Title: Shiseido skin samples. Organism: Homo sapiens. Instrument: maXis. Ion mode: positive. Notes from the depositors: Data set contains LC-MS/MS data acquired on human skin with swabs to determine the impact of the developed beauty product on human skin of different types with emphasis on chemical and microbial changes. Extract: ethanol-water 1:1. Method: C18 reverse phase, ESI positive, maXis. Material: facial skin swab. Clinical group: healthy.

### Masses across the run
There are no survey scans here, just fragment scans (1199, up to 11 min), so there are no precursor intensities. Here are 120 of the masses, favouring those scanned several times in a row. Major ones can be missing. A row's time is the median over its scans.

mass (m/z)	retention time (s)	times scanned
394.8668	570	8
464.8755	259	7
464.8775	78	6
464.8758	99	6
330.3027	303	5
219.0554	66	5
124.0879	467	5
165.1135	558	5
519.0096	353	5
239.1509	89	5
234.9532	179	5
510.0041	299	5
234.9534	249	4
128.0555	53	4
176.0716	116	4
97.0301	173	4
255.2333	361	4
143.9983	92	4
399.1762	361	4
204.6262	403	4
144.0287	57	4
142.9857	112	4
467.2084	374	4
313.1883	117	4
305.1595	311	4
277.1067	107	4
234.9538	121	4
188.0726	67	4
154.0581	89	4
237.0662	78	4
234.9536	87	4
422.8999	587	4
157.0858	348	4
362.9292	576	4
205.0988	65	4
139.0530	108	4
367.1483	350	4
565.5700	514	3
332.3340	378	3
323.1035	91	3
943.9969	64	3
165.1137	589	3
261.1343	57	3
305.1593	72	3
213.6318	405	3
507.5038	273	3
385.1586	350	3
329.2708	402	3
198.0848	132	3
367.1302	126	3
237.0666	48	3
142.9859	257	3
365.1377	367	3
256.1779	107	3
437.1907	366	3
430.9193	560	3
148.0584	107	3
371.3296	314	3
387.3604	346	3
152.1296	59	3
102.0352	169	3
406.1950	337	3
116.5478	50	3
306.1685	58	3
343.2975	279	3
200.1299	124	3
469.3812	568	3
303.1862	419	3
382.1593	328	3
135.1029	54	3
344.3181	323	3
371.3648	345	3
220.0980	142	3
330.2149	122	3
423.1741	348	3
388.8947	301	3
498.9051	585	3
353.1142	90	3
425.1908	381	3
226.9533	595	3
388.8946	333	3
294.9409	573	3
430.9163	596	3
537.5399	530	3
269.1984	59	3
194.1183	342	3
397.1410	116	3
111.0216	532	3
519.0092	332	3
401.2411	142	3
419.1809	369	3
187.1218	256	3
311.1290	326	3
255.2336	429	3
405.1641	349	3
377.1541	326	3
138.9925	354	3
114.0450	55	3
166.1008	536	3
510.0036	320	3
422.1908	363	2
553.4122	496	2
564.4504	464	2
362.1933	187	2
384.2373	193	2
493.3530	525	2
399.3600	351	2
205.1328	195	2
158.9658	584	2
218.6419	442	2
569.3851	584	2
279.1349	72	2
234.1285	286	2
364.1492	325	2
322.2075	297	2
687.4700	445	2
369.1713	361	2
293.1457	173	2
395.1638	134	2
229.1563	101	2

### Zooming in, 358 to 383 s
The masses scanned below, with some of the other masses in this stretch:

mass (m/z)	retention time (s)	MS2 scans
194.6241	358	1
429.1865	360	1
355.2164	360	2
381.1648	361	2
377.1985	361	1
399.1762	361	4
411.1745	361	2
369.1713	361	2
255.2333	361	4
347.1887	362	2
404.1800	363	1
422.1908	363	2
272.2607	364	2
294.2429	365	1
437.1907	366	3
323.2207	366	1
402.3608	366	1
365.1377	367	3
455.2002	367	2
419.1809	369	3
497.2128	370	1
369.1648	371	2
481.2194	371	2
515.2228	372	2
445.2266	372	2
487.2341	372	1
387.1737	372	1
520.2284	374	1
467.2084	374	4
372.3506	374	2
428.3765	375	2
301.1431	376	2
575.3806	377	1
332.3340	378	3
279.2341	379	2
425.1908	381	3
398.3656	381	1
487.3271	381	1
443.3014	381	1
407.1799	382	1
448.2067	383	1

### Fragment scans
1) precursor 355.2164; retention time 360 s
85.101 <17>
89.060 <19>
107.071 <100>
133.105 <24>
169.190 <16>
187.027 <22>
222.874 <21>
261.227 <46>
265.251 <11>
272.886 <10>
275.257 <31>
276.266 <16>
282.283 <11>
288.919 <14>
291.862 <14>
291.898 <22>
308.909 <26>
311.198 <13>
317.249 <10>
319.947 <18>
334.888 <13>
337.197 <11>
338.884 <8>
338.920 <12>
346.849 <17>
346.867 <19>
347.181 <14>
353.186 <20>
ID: Tentative composition C16H35O6S+. A better scan would help confirm this. Some main peaks are unassigned, so the spectrum may be mixed.

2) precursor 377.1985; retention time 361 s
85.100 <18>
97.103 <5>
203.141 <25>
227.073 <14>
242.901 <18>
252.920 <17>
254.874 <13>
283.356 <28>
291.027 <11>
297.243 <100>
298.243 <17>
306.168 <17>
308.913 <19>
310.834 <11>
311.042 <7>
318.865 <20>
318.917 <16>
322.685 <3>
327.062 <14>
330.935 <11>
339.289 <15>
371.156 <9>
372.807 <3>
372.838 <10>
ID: Tentative composition C16H34NaO6S+. A better scan would help confirm this. Some main peaks are unassigned, so the spectrum may be mixed.

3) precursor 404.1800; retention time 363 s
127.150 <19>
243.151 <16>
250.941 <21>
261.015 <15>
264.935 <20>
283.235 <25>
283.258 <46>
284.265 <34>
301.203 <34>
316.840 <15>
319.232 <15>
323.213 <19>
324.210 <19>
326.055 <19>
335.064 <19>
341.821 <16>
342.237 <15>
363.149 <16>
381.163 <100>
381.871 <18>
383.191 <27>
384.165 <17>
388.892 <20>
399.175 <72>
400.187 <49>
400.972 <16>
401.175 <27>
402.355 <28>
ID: Mass differences fit HPO3 to 324.210. By mass alone: 127.150 C9H19+.

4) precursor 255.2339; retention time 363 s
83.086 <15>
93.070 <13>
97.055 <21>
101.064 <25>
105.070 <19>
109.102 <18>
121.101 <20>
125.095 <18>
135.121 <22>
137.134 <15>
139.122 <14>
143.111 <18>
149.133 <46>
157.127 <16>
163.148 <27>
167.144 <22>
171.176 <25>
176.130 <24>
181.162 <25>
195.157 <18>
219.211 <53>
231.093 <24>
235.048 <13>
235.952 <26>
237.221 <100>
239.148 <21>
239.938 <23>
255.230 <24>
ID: Tentative composition C16H31O2+. Some main peaks are unassigned, so the spectrum may be mixed.

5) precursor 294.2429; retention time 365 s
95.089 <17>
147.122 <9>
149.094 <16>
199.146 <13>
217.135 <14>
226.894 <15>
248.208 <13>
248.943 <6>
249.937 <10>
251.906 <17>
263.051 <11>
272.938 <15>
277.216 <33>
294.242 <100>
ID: Tentative composition C18H32NO2+.

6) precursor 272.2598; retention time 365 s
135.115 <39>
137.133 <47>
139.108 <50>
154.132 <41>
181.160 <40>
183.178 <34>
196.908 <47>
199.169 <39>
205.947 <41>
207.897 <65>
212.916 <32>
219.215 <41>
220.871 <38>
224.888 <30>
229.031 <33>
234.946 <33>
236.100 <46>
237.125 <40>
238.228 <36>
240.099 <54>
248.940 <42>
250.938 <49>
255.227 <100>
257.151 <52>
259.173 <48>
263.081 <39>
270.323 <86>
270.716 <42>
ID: Tentative composition C16H34NO2+. Some main peaks are unassigned, so the spectrum may be mixed.

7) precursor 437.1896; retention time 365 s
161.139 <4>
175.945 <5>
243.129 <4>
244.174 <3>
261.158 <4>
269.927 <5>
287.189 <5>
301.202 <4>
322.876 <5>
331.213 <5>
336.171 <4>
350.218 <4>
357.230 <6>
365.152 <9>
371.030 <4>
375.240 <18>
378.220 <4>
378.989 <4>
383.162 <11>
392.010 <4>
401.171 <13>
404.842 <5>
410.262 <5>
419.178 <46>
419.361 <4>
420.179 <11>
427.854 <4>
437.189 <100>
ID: Formula candidates: C19H35O7P2+, score 0.13. Mass differences fit H2O to 419.178, 2 H2O to 401.171. By mass alone: 161.139 C6H17N4O+.

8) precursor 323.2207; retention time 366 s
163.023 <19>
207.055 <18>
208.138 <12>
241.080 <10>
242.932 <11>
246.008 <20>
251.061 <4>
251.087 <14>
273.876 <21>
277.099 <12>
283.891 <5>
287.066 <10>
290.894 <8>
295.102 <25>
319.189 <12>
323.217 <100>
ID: Tentative composition C17H32NaO4+. This ion alone may not settle the call. Some main peaks are unassigned, so the spectrum may be mixed.

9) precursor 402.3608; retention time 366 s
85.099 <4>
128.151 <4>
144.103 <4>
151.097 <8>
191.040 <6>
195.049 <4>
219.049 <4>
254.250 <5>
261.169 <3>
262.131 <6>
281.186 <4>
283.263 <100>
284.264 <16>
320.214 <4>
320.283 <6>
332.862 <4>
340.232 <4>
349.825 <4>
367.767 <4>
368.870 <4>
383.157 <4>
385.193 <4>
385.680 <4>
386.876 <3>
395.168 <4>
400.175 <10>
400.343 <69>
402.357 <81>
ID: Tentatively 2-hexadecanoyloxyethyl-bis(2-hydroxyethyl)-methylazanium, CCCCCCCCCCCCCCCC(=O)OCC[N+](C)(CCO)CCO or a related isomer (C23H48NO4, [M]+). A better scan would help confirm this. (p = 0.64).
Assigned peaks:
- m/z 151.097 C6H15O4+
- m/z 254.250 C16H32NO+
- m/z 283.263 C18H35O2+
- m/z 320.283 C17H38NO4+ (C6H10 lost)
- m/z 402.357 precursor

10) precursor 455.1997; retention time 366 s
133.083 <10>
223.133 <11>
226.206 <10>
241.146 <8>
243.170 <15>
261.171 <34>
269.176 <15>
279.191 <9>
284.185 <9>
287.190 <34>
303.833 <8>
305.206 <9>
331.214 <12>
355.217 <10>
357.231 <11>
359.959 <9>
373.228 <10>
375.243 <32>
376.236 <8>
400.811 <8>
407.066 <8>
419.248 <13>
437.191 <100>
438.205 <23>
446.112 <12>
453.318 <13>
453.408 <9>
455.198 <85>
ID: Formula candidates: C25H31N2O4S+, score 0.26. Mass differences fit H2O to 437.191, SO3 to 375.243.

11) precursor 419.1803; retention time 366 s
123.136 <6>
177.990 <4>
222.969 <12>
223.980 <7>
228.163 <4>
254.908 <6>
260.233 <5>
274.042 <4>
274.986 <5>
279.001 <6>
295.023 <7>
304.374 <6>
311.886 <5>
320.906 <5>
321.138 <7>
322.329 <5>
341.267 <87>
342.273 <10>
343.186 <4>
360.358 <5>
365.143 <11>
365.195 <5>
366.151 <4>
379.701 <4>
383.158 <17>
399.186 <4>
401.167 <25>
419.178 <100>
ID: Mass differences fit H2O to 401.167, 2 H2O to 383.158.

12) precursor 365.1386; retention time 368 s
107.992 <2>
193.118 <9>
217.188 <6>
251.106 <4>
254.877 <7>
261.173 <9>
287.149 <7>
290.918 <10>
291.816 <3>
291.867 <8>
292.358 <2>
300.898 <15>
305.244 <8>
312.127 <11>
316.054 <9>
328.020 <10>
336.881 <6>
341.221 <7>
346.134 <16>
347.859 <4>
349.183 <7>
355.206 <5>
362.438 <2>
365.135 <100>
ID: Tentative composition C20H22NaO5+. This ion alone may not settle the call.

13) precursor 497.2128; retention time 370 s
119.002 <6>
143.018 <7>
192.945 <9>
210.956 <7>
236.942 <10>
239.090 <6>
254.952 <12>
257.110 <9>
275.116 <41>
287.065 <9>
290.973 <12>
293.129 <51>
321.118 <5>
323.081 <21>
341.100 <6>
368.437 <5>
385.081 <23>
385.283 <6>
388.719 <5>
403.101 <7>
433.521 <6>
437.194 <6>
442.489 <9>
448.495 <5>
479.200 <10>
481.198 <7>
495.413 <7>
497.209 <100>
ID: Mass differences fit H2O to 479.200, C2H4O2 to 437.194.

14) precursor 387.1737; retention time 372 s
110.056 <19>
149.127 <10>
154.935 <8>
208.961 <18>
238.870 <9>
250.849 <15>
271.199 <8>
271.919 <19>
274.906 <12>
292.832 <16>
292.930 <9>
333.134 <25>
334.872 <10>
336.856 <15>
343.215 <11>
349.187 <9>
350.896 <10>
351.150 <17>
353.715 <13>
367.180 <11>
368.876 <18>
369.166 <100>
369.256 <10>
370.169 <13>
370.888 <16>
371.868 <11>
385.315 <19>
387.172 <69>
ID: Mass differences fit H2O to 369.166, 2 H2O to 351.150.

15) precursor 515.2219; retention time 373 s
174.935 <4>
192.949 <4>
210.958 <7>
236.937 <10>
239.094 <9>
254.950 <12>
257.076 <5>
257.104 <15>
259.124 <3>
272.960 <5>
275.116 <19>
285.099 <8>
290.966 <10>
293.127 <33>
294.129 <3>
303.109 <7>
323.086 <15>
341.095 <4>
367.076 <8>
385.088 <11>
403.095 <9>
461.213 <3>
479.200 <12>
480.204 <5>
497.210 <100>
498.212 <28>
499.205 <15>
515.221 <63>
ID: Formula candidates: C18H35N4O13+, score 0.14. Mass differences fit H2O to 497.210, 2 H2O to 479.200.

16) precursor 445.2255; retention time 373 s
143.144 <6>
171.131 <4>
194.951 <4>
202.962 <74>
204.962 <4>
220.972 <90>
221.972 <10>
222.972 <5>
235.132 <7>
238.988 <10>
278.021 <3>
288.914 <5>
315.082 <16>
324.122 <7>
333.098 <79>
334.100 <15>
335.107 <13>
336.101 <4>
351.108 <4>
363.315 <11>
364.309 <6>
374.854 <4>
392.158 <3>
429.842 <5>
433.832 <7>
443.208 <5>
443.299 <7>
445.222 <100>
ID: Tentatively Docusate, CCCCC(CC)COC(=O)CC(C(=O)OCC(CC)CCCC)S(=O)(=O)O (C20H38O7S, [M+Na]+). (p = 0.62).
Assigned peaks:
- m/z 143.144 C9H19O+
- m/z 202.962 C4H4NaO6S+
- m/z 333.098 C12H22NaO7S+
- m/z 445.222 precursor
Chance of each structure for C20H38O7S [M+Na]+:
- Docusate, CCCCC(CC)COC(=O)CC(C(=O)OCC(CC)CCCC)S(=O)(=O)O (62%)
- CCC(C)CC(C)(C)OC(=O)CC(C(=O)OC(C)(C)CC(C)CC)S(=O)(=O)O (5%)
- CCCCCC(C)(C)OC(=O)CC(C(=O)OC(C)(C)CCCCC)S(=O)(=O)O (4%)
- CCCC(C)C(CC)OC(=O)CC(C(=O)OC(CC)C(C)CCC)S(=O)(=O)O (3%)
- something else (26%)

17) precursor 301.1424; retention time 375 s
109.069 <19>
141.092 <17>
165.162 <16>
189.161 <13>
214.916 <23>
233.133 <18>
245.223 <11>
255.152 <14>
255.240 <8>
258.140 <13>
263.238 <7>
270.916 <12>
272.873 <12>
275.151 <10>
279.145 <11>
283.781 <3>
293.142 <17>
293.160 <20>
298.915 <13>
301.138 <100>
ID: Tentative composition C16H22NaO4+. This ion alone may not settle the call. Some main peaks are unassigned, so the spectrum may be mixed.

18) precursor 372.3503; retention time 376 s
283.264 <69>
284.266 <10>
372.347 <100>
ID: Tentative composition C22H46NO3+. (p = 0.52).
Assigned peaks:
- m/z 283.264 C18H35O2+ (C4H11NO lost)
- m/z 372.347 precursor

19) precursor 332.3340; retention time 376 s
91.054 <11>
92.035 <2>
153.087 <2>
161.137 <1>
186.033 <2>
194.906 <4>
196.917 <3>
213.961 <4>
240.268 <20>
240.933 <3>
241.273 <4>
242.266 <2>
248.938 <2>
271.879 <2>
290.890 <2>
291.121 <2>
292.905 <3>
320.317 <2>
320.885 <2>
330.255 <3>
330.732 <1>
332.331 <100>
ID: Tentatively Benzyl-dimethyl-tetradecylammonium, CCCCCCCCCCCCCC[N+](C)(C)Cc1ccccc1 or a related isomer (C23H42N, [M]+).

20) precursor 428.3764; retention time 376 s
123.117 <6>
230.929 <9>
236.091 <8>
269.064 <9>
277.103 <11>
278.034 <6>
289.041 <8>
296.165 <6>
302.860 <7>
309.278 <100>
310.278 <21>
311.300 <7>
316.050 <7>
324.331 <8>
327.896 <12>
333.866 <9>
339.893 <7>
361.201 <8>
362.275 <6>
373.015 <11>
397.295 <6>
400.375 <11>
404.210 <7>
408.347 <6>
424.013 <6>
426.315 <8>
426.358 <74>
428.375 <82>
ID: Tentative composition C25H50NO4+.

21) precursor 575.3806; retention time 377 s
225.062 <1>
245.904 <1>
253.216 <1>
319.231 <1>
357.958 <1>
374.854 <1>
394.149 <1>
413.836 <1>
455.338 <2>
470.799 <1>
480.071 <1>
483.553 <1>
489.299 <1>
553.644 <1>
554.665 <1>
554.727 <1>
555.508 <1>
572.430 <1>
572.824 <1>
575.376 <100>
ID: Tentative composition C28H56NaO10+. This ion alone may not settle the call.

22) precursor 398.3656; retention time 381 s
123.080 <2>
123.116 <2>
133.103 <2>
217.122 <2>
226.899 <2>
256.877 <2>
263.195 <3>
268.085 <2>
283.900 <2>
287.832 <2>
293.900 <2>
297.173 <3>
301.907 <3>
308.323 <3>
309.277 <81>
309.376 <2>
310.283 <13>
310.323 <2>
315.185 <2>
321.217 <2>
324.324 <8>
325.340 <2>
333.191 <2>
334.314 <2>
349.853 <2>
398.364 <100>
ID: Tentative composition C24H48NO3+. A better scan would help confirm this. (p = 0.79).
Assigned peaks:
- m/z 309.277 C20H37O2+ (C4H11NO lost)
- m/z 324.324 C21H42NO+ (C3H6O2 lost)
- m/z 398.364 precursor

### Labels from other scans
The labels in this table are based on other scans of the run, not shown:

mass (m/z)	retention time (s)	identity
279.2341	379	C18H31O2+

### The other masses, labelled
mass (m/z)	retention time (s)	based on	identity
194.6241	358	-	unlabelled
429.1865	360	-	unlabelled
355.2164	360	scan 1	tentatively C16H35O6S+ (the spectrum may be mixed)
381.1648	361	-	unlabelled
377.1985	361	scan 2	tentatively C16H34NaO6S+ (the spectrum may be mixed)
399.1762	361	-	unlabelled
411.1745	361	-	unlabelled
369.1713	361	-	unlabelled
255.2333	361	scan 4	tentatively C16H31O2+ (the spectrum may be mixed)
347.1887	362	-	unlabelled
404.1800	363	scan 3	unlabelled
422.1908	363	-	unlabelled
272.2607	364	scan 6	tentatively C16H34NO2+ (the spectrum may be mixed)
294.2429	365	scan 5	tentatively C18H32NO2+
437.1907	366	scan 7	unlabelled
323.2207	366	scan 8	tentatively C17H32NaO4+ (the spectrum may be mixed)
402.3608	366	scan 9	tentatively 2-hexadecanoyloxyethyl-bis(2-hydroxyethyl)-methylazanium or an isomer, C23H48NO4 [M]+, usually a lab contaminant
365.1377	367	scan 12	tentatively C20H22NaO5+
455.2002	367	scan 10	unlabelled
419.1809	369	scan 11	unlabelled
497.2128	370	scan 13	unlabelled
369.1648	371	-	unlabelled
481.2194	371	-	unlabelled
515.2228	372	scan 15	unlabelled
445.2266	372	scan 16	tentatively Docusate, C20H38O7S [M+Na]+, usually a lab contaminant
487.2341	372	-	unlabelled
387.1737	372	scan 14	unlabelled
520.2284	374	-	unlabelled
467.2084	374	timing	probably [M+2Na-H]+ of the molecule that gives 445.2266 (tentatively Docusate), usually a lab contaminant
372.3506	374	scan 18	tentatively C22H46NO3+
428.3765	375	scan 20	tentatively C25H50NO4+
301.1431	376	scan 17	tentatively C16H22NaO4+ (the spectrum may be mixed)
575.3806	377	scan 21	tentatively C28H56NaO10+
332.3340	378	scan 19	tentatively Benzyl-dimethyl-tetradecylammonium or an isomer, C23H42N [M]+, usually a lab contaminant
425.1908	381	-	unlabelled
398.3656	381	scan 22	tentatively C24H48NO3+
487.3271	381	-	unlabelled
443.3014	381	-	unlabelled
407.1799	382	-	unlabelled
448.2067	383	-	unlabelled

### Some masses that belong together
- At 372 s, 2 masses probably come from one molecule, tentatively Docusate (C20H38O7S), usually a lab contaminant: 445.2266 [M+Na]+ and 467.2084 [M+2Na-H]+.